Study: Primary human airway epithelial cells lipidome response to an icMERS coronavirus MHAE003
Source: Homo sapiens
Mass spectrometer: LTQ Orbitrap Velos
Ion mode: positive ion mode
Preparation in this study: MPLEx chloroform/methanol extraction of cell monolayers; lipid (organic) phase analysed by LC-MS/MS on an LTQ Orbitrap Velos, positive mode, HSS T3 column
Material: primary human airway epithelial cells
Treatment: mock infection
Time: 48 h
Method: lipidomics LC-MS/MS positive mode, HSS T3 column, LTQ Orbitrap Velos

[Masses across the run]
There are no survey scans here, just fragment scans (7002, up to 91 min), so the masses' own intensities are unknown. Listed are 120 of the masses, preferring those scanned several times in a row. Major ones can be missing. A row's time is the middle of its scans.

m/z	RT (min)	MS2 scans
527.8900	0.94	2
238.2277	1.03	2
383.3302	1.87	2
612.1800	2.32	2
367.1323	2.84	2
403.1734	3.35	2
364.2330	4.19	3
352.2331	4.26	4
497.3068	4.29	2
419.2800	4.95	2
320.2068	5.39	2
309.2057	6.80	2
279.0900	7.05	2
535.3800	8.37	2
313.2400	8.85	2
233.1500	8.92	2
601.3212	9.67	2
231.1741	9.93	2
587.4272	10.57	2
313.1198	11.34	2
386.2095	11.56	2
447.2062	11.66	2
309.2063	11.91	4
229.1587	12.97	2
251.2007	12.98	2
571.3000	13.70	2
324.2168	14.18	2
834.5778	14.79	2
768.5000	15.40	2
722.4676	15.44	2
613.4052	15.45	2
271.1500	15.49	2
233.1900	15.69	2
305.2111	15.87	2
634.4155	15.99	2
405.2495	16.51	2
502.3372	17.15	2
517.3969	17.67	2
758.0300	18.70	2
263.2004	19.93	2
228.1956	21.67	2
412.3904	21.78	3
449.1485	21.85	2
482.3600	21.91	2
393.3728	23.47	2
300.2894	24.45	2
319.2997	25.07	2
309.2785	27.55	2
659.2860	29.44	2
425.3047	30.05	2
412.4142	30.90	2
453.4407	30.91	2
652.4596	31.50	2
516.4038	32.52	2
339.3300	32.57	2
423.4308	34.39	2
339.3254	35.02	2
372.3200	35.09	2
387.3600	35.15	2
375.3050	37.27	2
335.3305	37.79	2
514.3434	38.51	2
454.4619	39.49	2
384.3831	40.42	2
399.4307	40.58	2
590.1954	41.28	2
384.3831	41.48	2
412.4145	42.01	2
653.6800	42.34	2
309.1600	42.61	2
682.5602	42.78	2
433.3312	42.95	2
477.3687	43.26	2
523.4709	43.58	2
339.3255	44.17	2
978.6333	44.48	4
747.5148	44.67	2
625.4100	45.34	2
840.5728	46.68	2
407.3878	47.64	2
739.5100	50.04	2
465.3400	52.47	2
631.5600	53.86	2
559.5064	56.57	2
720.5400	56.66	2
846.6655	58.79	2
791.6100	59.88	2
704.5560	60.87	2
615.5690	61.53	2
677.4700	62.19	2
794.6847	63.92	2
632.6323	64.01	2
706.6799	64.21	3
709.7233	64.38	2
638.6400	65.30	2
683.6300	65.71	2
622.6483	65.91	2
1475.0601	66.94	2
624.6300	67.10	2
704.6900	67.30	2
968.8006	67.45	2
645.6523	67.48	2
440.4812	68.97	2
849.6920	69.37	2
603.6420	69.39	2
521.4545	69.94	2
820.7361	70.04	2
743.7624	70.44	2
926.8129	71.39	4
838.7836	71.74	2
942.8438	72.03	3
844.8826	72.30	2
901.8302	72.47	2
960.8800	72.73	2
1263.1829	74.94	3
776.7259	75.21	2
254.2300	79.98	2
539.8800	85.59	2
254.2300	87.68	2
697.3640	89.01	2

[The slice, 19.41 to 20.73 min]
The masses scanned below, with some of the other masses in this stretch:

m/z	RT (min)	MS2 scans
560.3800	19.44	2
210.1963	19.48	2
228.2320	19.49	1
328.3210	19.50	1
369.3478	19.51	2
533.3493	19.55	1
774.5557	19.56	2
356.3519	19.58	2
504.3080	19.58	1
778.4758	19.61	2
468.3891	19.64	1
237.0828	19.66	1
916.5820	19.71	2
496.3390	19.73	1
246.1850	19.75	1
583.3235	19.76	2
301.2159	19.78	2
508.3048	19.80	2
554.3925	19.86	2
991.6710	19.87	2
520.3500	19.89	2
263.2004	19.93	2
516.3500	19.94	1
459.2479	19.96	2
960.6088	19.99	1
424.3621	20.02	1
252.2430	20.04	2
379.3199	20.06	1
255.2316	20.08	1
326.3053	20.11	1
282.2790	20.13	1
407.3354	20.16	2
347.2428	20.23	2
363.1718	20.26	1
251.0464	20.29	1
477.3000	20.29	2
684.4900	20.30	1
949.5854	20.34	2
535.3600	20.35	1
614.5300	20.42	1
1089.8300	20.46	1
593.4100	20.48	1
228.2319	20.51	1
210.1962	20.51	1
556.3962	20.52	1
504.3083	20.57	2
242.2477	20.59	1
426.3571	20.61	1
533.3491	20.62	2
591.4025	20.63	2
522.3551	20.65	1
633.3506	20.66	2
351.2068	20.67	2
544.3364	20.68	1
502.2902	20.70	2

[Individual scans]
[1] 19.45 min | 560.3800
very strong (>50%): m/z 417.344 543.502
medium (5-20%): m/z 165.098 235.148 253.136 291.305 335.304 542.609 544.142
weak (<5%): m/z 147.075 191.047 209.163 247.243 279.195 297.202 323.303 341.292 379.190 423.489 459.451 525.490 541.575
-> Best ion formula, uncertain: C29H54NO9+. This scan alone may not settle the call.

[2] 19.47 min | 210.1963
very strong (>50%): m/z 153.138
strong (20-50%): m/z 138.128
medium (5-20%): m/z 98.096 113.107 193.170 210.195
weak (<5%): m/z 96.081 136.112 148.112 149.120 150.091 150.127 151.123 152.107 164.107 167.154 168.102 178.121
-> C12H24N3+; most likely C12H23N3 as [M+H]+. No structure assigned.
Peak formulas, by exact mass: m/z 96.081 C6H10N+; m/z 98.096 C6H12N+; m/z 113.107 C6H13N2+ (loss of C6H11N); m/z 138.128 C9H16N+ (loss of C3H8N2); m/z 153.138 C9H17N2+ (loss of C3H7N); m/z 193.170 C12H21N2+ (loss of NH3); m/z 210.195 precursor

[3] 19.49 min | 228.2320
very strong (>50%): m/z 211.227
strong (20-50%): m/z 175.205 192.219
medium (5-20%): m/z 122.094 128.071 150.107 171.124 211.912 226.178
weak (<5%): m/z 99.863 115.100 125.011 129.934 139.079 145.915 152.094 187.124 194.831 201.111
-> Best ion formula, uncertain: C14H30NO+. Much of the strong signal is not assigned to this ion.

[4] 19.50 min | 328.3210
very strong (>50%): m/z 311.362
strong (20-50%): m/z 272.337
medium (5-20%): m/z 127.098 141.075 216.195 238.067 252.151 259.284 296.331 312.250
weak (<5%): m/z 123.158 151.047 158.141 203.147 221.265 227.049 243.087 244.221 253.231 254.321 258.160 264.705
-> Best ion formula, uncertain: C20H42NO2+. Much of the strong signal is not assigned to this ion.

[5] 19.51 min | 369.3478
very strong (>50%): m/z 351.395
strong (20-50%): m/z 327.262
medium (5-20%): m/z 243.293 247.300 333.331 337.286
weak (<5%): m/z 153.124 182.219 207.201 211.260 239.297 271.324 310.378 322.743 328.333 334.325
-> Best ion formula, uncertain: C22H45N2O2+. Another ion of the same compound would help confirm this. Much of the strong signal is not assigned to this ion.

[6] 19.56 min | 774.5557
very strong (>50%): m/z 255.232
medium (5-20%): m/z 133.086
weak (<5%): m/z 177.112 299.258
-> Tentatively CCCCCCCCCCCCCC(=O)OCCOCCOCCOCCOCCOCCOCCOCCOCCOCCOCCOCCO or a related isomer (C38H76O14, [M+NH4]+).
Peak formulas, by exact mass: m/z 133.086 C6H13O3+; m/z 255.232 C16H31O2+

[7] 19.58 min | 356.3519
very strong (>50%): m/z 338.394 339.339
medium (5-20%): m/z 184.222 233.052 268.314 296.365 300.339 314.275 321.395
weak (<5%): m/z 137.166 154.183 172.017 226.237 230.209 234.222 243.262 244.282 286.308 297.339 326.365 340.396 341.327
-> Best ion formula, uncertain: C22H46NO2+. Much of the strong signal is not assigned to this ion.

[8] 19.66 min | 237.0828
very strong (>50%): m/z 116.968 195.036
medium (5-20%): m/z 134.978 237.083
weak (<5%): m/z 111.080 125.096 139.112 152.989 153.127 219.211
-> Likely inorganic or metal-containing ion.

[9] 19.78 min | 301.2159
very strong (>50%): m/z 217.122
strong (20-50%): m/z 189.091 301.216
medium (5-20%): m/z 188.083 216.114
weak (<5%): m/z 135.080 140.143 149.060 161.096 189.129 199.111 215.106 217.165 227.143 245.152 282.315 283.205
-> Composition C20H29O2+; not identified further.
Peak formulas, by exact mass: m/z 149.060 C9H9O2+; m/z 188.083 C12H12O2+•; m/z 189.091 C12H13O2+; m/z 217.122 C14H17O2+ (loss of C6H12); m/z 301.216 precursor

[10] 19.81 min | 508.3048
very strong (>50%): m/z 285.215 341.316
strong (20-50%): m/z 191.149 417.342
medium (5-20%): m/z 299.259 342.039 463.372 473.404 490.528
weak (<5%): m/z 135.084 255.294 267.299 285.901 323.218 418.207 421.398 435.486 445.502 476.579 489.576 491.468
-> Composition C31H42NO5+; not identified further. This scan alone may not settle the call. Much of the strong signal is not assigned to this ion.

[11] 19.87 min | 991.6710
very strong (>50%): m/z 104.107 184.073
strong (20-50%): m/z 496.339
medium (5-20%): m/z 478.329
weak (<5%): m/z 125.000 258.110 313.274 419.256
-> Composition C48H101N2O14P2+; not identified further. Likely class: Glycerophospholipids.
Peak formulas, by exact mass: m/z 104.107 C5H14NO+; m/z 184.073 C5H15NO4P+; m/z 313.274 C19H37O3+

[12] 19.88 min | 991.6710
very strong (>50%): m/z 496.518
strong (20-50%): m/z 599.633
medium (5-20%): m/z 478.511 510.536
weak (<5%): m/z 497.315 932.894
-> Composition C48H101N2O14P2+; not identified further. This scan alone may not settle the call.

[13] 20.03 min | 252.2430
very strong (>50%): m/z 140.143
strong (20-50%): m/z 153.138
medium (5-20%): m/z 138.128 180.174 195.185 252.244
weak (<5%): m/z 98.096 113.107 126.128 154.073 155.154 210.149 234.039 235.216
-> C15H30N3+; most likely C15H29N3 as [M+H]+. No structure assigned.
Peak formulas, by exact mass: m/z 138.128 C9H16N+; m/z 140.143 C9H18N+; m/z 153.138 C9H17N2+ (loss of C6H13N); m/z 155.154 C9H19N2+ (loss of C6H11N); m/z 180.174 C12H22N+ (loss of C3H8N2); m/z 195.185 C12H23N2+ (loss of C3H7N); m/z 252.244 precursor

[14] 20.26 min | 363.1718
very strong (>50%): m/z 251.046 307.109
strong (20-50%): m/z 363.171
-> C20H28O4P+; most likely C20H27O4P as [M+H]+. No structure assigned. Likely class: Organic phosphoric acids and derivatives.
Peak formulas, by exact mass: m/z 251.046 C12H12O4P+; m/z 307.109 C16H20O4P+ (loss of C4H8); m/z 363.171 precursor
Ranked candidates for C20H27O4P [M+H]+: 0.28 bis(4-tert-butylphenyl) hydrogen phosphate, CC(C)(C)c1ccc(OP(=O)(O)Oc2ccc(C(C)(C)C)cc2)cc1; 0.08 bis(2-tert-butylphenyl) hydrogen phosphate, CC(C)(C)c1ccccc1OP(=O)(O)Oc1ccccc1C(C)(C)C; 0.64 not listed

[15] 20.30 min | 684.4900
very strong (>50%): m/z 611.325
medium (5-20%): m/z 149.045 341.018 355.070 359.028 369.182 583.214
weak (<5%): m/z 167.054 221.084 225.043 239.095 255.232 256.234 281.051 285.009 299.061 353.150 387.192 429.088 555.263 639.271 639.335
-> Likely siloxane background ion.

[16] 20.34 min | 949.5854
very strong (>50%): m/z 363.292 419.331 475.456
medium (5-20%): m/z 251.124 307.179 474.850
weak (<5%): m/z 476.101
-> Best ion formula, uncertain: C56H87O8P2+. This scan alone may not settle the call.
Ranked candidates for C28H43O4P [2M+H]+: 0.29 bis(2,4-ditert-butylphenyl) hydrogen phosphate, CC(C)(C)c1ccc(OP(=O)(O)Oc2ccc(C(C)(C)C)cc2C(C)(C)C)c(C(C)(C)C)c1; 0.03 bis(2,6-ditert-butylphenyl) hydrogen phosphate, CC(C)(C)c1cccc(C(C)(C)C)c1OP(=O)(O)Oc1c(C(C)(C)C)cccc1C(C)(C)C; 0.68 not listed

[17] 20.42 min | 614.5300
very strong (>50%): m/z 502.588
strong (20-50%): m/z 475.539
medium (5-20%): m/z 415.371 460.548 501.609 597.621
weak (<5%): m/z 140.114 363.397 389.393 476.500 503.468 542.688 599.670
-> Likely inorganic or metal-containing ion. This scan alone may not settle the call.

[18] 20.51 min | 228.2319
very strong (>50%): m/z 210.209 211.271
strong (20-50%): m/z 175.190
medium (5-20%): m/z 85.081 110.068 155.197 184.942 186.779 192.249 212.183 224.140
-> Best ion formula, uncertain: C14H30NO+. This scan alone may not settle the call. Much of the strong signal is not assigned to this ion.

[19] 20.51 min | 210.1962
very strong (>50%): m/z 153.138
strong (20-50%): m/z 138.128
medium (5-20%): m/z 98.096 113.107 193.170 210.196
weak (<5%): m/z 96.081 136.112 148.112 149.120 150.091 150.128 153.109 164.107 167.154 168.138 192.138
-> C12H24N3+; most likely C12H23N3 as [M+H]+. No structure assigned.
Peak formulas, by exact mass: m/z 98.096 C6H12N+; m/z 113.107 C6H13N2+ (loss of C6H11N); m/z 138.128 C9H16N+ (loss of C3H8N2); m/z 153.138 C9H17N2+ (loss of C3H7N); m/z 193.170 C12H21N2+ (loss of NH3); m/z 210.196 precursor

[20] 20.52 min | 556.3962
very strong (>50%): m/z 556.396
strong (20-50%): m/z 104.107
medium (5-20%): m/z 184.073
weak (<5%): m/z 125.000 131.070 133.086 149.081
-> Formula candidates: C27H59NO8P+, score 0.23. Low-mass fragments fit 104.107 C5H14NO+. Often a marker: 104.107 (choline); isomers are possible.

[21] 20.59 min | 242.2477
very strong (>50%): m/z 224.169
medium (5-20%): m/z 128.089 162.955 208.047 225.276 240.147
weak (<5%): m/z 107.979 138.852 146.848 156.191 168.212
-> Best ion formula, uncertain: C15H32NO+. This scan alone may not settle the call. Much of the strong signal is not assigned to this ion.

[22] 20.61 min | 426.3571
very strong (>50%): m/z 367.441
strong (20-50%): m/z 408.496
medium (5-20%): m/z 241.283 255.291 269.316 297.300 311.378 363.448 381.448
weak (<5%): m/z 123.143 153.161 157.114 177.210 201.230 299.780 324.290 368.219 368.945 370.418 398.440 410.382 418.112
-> Composition C25H48NO4+; not identified further. This scan alone may not settle the call. Much of the strong signal is not assigned to this ion.

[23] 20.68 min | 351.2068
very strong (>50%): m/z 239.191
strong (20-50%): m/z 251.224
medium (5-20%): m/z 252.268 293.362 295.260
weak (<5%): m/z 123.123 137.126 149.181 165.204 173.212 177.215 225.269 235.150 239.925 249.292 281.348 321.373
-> Composition C22H27N2O2+; not identified further. This scan alone may not settle the call.

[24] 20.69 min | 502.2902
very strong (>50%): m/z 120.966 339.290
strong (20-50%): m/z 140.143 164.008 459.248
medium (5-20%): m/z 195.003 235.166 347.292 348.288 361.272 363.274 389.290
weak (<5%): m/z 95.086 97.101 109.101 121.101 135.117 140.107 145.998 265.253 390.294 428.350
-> C23H46NNaO7P+; most likely C23H46NO7P as [M+Na]+. No structure assigned. Likely class: Glycerophospholipids.
Peak formulas, by exact mass: m/z 140.143 C9H18N+; m/z 164.008 C2H8NNaO4P+; m/z 195.003 C3H9NaO6P+; m/z 235.166 C13H24NaO2+; m/z 339.290 C21H39O3+; m/z 347.292 C21H40NaO2+; m/z 361.272 C21H38NaO3+; m/z 459.248 C21H41NaO7P+ (loss of C2H5N)

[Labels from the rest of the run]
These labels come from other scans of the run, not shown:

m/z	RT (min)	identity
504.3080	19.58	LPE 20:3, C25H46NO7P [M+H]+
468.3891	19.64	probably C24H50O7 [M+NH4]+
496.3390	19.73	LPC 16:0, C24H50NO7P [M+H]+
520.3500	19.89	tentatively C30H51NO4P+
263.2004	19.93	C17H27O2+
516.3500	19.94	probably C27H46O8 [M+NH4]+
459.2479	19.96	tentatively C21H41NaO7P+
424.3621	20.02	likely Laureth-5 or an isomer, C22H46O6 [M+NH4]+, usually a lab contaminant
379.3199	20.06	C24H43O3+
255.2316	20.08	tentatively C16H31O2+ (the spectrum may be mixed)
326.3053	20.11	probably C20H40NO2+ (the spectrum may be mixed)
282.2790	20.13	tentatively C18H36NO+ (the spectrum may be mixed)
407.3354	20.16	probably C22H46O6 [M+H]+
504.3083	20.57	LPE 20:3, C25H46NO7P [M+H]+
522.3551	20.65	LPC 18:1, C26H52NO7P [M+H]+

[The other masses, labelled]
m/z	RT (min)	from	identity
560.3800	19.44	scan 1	tentatively C29H54NO9+
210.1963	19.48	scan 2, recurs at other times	probably C12H23N3 [M+H]+ (perhaps background, or a peak's tail)
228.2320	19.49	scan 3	tentatively C14H30NO+ (the spectrum may be mixed)
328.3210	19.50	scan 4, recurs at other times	tentatively C20H42NO2+ (the spectrum may be mixed) (perhaps background, or a peak's tail)
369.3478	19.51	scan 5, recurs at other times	tentatively C22H45N2O2+ (the spectrum may be mixed) (perhaps background, or a peak's tail)
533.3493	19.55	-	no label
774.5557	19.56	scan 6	tentatively CCCCCCCCCCCCCC(=O)OCCOCCOCCOCCOCCOCCOCCOCCOCCOCCOCCOCCO or an isomer, C38H76O14 [M+NH4]+, usually a lab contaminant
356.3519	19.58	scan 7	tentatively C22H46NO2+ (the spectrum may be mixed)
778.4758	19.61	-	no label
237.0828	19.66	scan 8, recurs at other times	probably an inorganic or metal-containing ion (perhaps background, or a peak's tail)
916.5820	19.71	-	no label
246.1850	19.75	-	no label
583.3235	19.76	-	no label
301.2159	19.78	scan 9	C20H29O2+
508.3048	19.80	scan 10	probably C31H42NO5+ (the spectrum may be mixed)
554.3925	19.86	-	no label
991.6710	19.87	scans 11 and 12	C48H101N2O14P2+
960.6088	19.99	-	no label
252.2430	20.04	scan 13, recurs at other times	probably C15H29N3 [M+H]+ (perhaps background, or a peak's tail)
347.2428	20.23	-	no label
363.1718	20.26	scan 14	probably C20H27O4P [M+H]+
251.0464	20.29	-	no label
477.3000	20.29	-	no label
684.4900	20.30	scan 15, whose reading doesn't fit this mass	no label
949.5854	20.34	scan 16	tentatively C56H87O8P2+
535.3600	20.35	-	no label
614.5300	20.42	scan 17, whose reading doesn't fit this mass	no label
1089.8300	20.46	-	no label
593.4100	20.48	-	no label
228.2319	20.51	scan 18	tentatively C14H30NO+ (the spectrum may be mixed)
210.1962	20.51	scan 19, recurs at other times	probably C12H23N3 [M+H]+ (perhaps background, or a peak's tail)
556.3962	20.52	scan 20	no label
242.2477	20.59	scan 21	tentatively C15H32NO+ (the spectrum may be mixed)
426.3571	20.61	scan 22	probably C25H48NO4+ (the spectrum may be mixed)
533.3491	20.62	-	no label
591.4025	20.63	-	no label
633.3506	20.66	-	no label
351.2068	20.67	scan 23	probably C22H27N2O2+
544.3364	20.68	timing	probably [M+Na]+ of the molecule that gives 522.3551 (LPC 18:1)
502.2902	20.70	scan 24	probably C23H46NO7P [M+Na]+

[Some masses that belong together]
- At 20.65 min, 2 masses probably come from one molecule, LPC 18:1 (C26H52NO7P): 522.3551 [M+H]+ and 544.3364 [M+Na]+.